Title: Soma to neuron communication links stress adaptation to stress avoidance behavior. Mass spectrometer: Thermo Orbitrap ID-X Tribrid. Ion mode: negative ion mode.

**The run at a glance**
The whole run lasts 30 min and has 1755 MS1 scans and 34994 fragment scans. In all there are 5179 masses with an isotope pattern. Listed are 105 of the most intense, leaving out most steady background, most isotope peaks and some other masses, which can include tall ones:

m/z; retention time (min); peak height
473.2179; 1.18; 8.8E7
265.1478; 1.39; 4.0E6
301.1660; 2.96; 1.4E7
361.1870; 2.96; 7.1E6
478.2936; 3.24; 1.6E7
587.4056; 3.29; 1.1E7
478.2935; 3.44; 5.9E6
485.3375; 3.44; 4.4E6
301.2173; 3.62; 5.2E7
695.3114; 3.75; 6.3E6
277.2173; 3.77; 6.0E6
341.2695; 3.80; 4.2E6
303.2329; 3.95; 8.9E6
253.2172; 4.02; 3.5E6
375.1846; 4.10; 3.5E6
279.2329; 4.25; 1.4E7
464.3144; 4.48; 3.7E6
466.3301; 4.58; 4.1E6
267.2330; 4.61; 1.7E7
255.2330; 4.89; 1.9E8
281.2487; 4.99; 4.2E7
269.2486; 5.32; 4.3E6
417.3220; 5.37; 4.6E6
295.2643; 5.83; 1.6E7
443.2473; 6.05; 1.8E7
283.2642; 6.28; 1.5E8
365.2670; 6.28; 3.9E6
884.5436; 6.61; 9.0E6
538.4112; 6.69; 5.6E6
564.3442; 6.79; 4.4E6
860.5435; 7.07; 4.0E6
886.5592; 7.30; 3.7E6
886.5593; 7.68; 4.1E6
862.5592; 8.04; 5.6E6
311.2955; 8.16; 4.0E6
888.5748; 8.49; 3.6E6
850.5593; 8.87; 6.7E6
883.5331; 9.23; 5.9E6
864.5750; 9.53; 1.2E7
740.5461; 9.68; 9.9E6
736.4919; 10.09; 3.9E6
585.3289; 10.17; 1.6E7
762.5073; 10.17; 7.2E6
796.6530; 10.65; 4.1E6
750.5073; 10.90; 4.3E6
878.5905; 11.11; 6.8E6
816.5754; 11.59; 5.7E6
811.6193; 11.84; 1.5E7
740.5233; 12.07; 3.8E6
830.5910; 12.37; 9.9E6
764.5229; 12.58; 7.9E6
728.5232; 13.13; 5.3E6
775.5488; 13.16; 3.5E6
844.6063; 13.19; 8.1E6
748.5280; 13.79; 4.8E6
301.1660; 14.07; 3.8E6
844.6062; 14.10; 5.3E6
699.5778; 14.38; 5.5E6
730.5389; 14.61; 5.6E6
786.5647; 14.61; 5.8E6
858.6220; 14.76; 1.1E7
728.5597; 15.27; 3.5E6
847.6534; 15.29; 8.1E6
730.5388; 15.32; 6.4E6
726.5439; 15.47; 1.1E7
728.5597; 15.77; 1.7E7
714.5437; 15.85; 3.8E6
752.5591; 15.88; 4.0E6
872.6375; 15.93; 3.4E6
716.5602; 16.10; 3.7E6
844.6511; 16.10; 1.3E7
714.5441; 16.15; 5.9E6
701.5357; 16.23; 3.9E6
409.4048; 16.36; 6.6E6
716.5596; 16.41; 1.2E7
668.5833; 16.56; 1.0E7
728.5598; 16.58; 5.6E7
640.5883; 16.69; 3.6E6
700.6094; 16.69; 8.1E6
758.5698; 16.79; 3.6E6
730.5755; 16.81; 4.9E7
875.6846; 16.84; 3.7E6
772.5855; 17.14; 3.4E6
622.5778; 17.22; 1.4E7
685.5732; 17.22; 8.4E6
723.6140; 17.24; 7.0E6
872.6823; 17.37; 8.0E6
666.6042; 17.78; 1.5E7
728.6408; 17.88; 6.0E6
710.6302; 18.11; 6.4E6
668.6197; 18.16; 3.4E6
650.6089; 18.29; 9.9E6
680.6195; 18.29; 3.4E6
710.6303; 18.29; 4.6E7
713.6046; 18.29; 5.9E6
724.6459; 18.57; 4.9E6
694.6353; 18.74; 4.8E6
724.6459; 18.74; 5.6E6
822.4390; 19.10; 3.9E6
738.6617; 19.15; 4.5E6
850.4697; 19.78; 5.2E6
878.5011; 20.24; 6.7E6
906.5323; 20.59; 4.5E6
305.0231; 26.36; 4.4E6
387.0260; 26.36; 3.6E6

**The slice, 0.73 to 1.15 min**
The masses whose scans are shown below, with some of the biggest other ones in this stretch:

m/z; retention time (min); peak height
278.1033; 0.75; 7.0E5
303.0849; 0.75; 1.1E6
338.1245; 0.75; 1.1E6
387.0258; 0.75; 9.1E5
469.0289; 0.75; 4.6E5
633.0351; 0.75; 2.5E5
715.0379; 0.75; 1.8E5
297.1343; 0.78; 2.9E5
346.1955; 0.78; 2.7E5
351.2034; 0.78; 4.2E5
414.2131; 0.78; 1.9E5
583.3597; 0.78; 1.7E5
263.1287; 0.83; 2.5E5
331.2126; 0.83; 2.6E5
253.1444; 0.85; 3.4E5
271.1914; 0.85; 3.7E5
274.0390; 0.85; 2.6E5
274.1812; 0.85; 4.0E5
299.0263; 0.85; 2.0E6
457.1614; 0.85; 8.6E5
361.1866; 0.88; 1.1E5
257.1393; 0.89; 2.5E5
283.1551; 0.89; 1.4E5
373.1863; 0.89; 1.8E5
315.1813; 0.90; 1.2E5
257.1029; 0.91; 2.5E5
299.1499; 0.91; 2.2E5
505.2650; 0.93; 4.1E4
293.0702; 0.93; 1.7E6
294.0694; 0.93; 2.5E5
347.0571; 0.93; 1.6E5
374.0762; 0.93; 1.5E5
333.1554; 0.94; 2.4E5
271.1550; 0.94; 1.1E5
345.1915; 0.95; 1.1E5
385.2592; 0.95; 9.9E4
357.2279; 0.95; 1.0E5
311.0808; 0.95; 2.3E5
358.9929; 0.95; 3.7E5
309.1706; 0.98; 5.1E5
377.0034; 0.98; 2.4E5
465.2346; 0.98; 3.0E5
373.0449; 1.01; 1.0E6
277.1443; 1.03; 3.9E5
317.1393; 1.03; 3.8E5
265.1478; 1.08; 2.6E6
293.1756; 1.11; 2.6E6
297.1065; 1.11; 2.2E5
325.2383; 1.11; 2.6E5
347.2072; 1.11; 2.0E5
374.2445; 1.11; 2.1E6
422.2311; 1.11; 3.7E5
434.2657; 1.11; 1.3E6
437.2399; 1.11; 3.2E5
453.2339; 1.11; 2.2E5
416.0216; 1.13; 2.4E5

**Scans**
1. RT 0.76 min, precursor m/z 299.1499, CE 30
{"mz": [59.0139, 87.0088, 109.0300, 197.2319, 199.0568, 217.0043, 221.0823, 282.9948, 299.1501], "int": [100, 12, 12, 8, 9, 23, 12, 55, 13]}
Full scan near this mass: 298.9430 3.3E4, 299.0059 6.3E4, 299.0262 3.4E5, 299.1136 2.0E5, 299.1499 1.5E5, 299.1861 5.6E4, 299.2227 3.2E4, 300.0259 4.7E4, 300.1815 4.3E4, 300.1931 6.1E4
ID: Composition C15H23O6-; not identified further. Another ion of the same compound would help confirm this.
Peak assignments:
  m/z 299.1501 C15H23O6- precursor
  m/z 221.0823 C12H13O4-
  m/z 109.0300 C6H5O2- (loss of C9H18O4)
  m/z 87.0088 C3H3O3-
  m/z 59.0139 C2H3O2-

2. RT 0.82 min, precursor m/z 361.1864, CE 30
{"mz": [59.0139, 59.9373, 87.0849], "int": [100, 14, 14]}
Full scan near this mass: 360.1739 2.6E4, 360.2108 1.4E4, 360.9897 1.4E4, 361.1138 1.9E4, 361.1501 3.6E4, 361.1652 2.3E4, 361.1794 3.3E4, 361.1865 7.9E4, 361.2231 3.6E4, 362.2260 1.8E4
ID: Composition C17H29O8-; not identified further. This scan alone may not settle the call. The spectrum may be mixed.
Peak assignments:
  m/z 59.0139 C2H3O2-

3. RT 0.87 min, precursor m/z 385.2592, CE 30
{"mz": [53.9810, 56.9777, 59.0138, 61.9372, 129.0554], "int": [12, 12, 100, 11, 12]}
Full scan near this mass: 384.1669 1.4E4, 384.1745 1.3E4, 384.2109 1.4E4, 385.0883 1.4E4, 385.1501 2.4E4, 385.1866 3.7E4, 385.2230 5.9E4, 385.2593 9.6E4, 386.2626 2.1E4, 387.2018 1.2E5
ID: Composition C21H37O6-; not identified further.
Peak assignments:
  m/z 129.0554 C6H9O3-
  m/z 59.0138 C2H3O2-

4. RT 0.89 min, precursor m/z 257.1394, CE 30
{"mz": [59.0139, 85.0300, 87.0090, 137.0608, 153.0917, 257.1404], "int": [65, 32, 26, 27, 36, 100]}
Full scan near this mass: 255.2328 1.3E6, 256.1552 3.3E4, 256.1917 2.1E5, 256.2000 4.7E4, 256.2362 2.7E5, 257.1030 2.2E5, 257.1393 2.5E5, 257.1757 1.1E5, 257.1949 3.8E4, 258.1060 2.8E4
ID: Composition C13H21O5-; not identified further.
Peak assignments:
  m/z 257.1404 C13H21O5- precursor
  m/z 153.0917 C9H13O2- (loss of C4H8O3)
  m/z 137.0608 C8H9O2- (loss of C5H12O3)
  m/z 87.0090 C3H3O3- (loss of C10H18O2)
  m/z 85.0300 C4H5O2- (loss of C9H16O3)
  m/z 59.0139 C2H3O2- (loss of C11H18O3)

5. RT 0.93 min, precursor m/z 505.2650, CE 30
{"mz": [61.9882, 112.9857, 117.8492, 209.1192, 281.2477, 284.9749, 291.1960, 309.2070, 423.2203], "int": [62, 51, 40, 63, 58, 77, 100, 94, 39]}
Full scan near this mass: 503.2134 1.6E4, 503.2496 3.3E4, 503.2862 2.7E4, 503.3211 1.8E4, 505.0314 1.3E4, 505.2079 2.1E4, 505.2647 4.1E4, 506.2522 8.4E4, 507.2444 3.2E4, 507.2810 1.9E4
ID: Tentative composition C24H41O11-.

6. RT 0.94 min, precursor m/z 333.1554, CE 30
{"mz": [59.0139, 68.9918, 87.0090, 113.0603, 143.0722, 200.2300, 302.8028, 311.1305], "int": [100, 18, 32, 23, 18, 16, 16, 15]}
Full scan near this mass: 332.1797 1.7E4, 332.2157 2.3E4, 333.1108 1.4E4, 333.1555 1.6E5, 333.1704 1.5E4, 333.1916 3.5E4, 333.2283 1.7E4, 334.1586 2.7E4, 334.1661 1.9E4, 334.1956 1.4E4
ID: Tentative composition C15H25O8-.
Peak assignments:
  m/z 143.0722 C7H11O3- (loss of C8H14O5)
  m/z 113.0603 C6H9O2-
  m/z 87.0090 C3H3O3-
  m/z 59.0139 C2H3O2-

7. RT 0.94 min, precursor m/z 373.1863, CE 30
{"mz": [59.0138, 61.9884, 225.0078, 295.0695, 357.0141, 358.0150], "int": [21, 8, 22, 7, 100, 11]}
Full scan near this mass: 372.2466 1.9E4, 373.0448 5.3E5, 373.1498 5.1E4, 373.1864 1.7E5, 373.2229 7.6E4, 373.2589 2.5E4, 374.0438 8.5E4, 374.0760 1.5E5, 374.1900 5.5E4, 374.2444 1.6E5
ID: Composition C18H29O8-; not identified further. Another ion of the same compound would help confirm this. Some main peaks are unassigned, so the spectrum may be mixed. The spectrum may be mixed.

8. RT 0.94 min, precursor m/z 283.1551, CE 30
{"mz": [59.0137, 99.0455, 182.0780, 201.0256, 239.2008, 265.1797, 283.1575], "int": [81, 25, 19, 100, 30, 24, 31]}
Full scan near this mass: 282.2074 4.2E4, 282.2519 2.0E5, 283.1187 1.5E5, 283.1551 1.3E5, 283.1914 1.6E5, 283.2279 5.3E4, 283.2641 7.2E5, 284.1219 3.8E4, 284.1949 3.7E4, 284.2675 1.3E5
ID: Tentative composition C15H23O5-. This scan alone may not settle the call. The spectrum may be mixed.

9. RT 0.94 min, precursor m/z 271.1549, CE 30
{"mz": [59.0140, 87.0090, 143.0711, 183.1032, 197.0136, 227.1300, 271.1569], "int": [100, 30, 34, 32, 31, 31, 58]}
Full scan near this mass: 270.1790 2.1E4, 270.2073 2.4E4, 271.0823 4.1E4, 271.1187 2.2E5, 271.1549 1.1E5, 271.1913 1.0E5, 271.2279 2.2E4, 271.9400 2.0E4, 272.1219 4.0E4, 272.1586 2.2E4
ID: Tentative composition C14H23O5-. The spectrum may be mixed.
Peak assignments:
  m/z 271.1569 C14H23O5- precursor
  m/z 183.1032 C10H15O3- (loss of C4H8O2)
  m/z 143.0711 C7H11O3- (loss of C7H12O2)
  m/z 87.0090 C3H3O3- (loss of C11H20O2)
  m/z 59.0140 C2H3O2-

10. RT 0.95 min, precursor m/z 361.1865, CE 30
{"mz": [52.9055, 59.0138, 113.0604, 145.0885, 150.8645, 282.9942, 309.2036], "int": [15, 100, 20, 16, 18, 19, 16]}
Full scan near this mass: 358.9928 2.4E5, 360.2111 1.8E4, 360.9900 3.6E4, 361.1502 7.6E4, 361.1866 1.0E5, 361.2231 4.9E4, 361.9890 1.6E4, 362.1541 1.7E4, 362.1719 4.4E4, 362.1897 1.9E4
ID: Composition C17H29O8-; not identified further.
Peak assignments:
  m/z 113.0604 C6H9O2-
  m/z 59.0138 C2H3O2-

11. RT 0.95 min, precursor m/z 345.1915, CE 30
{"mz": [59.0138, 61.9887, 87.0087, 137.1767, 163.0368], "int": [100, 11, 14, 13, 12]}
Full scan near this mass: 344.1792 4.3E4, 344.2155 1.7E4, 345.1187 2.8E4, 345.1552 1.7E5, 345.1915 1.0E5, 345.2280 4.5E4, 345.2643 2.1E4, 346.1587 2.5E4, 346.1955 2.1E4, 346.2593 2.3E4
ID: Tentative composition C17H29O7-. The spectrum may be mixed.
Peak assignments:
  m/z 87.0087 C3H3O3-
  m/z 59.0138 C2H3O2-

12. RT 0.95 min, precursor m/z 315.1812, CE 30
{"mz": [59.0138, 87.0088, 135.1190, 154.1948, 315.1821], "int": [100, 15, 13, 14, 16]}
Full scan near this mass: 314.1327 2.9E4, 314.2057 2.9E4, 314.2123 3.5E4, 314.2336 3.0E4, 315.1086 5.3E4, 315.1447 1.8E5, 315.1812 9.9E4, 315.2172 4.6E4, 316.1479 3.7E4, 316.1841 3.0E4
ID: Tentative composition C16H27O6-. The spectrum may be mixed.
Peak assignments:
  m/z 315.1821 C16H27O6- precursor
  m/z 87.0088 C3H3O3-
  m/z 59.0138 C2H3O2-

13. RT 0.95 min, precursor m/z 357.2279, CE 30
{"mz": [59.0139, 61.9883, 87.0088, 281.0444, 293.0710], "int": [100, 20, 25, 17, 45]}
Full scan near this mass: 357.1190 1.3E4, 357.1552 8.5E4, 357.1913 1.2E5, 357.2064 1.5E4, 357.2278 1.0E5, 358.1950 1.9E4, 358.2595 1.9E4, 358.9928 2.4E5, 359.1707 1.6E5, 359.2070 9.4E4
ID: Composition C19H33O6-; not identified further.
Peak assignments:
  m/z 87.0088 C3H3O3-
  m/z 59.0139 C2H3O2-

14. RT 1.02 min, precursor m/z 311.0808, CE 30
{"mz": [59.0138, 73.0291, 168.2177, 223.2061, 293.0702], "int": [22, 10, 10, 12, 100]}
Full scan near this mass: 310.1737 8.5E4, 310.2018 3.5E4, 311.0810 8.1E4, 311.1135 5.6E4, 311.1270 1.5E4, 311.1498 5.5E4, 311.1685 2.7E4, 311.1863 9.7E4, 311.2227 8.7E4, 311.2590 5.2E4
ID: Mass differences fit H2O to 293.0702. The spectrum may be mixed.

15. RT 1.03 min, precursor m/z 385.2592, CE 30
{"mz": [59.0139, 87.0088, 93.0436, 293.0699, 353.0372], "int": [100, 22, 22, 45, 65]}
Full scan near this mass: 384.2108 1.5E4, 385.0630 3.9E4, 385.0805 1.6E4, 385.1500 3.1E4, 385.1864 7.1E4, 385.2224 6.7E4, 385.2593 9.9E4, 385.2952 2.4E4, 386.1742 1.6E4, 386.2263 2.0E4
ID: Composition C21H37O6-; not identified further. Some main peaks are unassigned, so the spectrum may be mixed. The spectrum may be mixed.

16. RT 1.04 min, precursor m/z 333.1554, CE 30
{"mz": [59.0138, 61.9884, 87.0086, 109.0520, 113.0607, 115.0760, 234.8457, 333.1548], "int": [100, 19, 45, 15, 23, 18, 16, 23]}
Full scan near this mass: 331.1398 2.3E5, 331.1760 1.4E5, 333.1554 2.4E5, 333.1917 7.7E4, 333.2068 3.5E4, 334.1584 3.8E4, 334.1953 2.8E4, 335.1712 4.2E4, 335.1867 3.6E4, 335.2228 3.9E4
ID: Composition C15H25O8-; not identified further. This scan alone may not settle the call.
Peak assignments:
  m/z 333.1548 C15H25O8- precursor
  m/z 115.0760 C6H11O2-
  m/z 113.0607 C6H9O2-
  m/z 87.0086 C3H3O3-
  m/z 59.0138 C2H3O2-

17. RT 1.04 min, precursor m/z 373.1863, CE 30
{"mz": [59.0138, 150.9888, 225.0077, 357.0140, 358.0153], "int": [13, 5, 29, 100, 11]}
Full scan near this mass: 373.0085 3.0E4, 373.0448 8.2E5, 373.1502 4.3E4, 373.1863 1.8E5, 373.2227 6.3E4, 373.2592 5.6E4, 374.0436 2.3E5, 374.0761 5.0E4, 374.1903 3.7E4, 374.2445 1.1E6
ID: Tentative composition C18H29O8-. Another ion of the same compound would help confirm this. Some main peaks are unassigned, so the spectrum may be mixed. The spectrum may be mixed.

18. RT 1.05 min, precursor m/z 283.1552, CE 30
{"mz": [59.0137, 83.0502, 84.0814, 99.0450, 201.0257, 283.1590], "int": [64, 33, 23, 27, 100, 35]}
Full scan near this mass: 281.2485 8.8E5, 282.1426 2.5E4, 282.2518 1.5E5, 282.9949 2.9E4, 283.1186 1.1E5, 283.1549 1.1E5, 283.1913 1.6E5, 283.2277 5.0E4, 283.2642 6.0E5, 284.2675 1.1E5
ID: Tentative composition C15H23O5-. This scan alone may not settle the call. The spectrum may be mixed.
Peak assignments:
  m/z 99.0450 C5H7O2- (loss of C10H16O3)
  m/z 83.0502 C5H7O-
  m/z 59.0137 C2H3O2-

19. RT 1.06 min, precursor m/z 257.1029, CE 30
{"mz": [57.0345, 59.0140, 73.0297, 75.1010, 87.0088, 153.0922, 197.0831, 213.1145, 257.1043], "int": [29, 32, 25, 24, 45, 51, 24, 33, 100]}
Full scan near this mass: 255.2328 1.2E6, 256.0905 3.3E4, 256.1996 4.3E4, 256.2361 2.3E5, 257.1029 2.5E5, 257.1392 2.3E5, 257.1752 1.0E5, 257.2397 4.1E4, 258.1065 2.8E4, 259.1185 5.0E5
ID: Composition C12H17O6-; not identified further.
Peak assignments:
  m/z 257.1043 C12H17O6- precursor
  m/z 153.0922 C9H13O2- (loss of C3H4O4)
  m/z 87.0088 C3H3O3- (loss of C9H14O3)
  m/z 73.0297 C3H5O2- (loss of C9H12O4)
  m/z 59.0140 C2H3O2- (loss of C10H14O4)
  m/z 57.0345 C3H5O-

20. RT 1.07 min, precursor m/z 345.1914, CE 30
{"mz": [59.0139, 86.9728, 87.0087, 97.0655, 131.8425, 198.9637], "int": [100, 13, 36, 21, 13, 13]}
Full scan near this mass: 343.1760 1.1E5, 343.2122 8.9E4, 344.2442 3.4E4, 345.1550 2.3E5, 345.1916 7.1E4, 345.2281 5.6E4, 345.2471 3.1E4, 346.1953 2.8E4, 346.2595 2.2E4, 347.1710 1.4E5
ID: Tentative composition C17H29O7-. The spectrum may be mixed.
Peak assignments:
  m/z 97.0655 C6H9O-
  m/z 87.0087 C3H3O3-
  m/z 59.0139 C2H3O2-

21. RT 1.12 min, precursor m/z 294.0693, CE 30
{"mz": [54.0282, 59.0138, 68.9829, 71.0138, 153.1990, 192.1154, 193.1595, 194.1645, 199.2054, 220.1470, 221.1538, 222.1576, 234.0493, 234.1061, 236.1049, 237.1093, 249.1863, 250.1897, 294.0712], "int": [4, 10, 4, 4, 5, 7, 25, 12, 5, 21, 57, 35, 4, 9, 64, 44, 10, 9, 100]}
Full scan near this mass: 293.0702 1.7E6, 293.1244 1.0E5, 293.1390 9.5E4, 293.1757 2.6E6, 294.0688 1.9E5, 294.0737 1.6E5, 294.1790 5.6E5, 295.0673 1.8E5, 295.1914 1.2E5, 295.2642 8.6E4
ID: Unassigned. The spectrum may be mixed.

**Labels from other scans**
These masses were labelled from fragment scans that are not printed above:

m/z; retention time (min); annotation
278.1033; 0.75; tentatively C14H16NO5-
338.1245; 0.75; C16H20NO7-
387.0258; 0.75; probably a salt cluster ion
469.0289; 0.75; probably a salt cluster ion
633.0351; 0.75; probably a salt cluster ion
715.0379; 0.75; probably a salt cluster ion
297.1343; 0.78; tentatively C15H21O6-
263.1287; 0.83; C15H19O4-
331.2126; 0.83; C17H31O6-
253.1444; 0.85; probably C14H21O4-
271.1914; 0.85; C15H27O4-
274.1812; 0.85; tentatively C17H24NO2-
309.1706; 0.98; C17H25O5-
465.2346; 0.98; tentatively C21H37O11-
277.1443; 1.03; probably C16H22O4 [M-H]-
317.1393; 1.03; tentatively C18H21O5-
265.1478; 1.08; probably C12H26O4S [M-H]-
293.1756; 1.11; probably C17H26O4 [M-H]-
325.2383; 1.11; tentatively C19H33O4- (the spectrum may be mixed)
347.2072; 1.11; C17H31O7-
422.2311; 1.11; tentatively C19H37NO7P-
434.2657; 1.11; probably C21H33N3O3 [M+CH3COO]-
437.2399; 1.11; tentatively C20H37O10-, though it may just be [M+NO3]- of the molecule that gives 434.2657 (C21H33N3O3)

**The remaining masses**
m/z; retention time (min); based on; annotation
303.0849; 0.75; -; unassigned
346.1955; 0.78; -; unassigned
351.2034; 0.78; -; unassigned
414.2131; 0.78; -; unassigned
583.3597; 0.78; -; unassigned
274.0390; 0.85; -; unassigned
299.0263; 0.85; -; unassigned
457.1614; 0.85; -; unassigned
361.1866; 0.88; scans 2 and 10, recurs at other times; probably C17H29O8- (the spectrum may be mixed) (perhaps background, or a peak's tail)
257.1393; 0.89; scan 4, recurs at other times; C13H21O5- (perhaps background, or a peak's tail)
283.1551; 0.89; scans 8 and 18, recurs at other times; tentatively C15H23O5- (the spectrum may be mixed) (perhaps background, or a peak's tail)
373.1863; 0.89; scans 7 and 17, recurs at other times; probably C18H29O8- (the spectrum may be mixed) (perhaps background, or a peak's tail)
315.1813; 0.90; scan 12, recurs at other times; tentatively C16H27O6- (the spectrum may be mixed) (perhaps background, or a peak's tail)
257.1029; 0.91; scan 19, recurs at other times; C12H17O6- (perhaps background, or a peak's tail)
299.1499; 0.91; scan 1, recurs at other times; probably C15H23O6- (perhaps background, or a peak's tail)
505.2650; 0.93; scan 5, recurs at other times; tentatively C24H41O11- (perhaps background, or a peak's tail)
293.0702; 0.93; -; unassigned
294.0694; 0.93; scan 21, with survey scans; probably an isotope peak of 293.0702
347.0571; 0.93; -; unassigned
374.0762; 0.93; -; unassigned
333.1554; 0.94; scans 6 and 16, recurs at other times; tentatively C15H25O8- (perhaps background, or a peak's tail)
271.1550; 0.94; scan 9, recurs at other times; tentatively C14H23O5- (the spectrum may be mixed) (perhaps background, or a peak's tail)
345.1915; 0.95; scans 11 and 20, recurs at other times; tentatively C17H29O7- (the spectrum may be mixed) (perhaps background, or a peak's tail)
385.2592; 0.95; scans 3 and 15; C21H37O6-
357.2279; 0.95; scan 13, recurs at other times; C19H33O6- (perhaps background, or a peak's tail)
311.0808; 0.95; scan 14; unassigned
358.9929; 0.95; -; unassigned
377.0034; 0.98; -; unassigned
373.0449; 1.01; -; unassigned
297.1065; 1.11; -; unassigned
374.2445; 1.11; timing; probably [M-H]- of the molecule that gives 434.2657 (C21H33N3O3)
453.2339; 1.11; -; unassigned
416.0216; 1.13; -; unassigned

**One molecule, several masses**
- At 1.11 min, 2 masses probably come from one molecule, C21H33N3O3: 434.2657 [M+CH3COO]- and 374.2445 [M-H]-.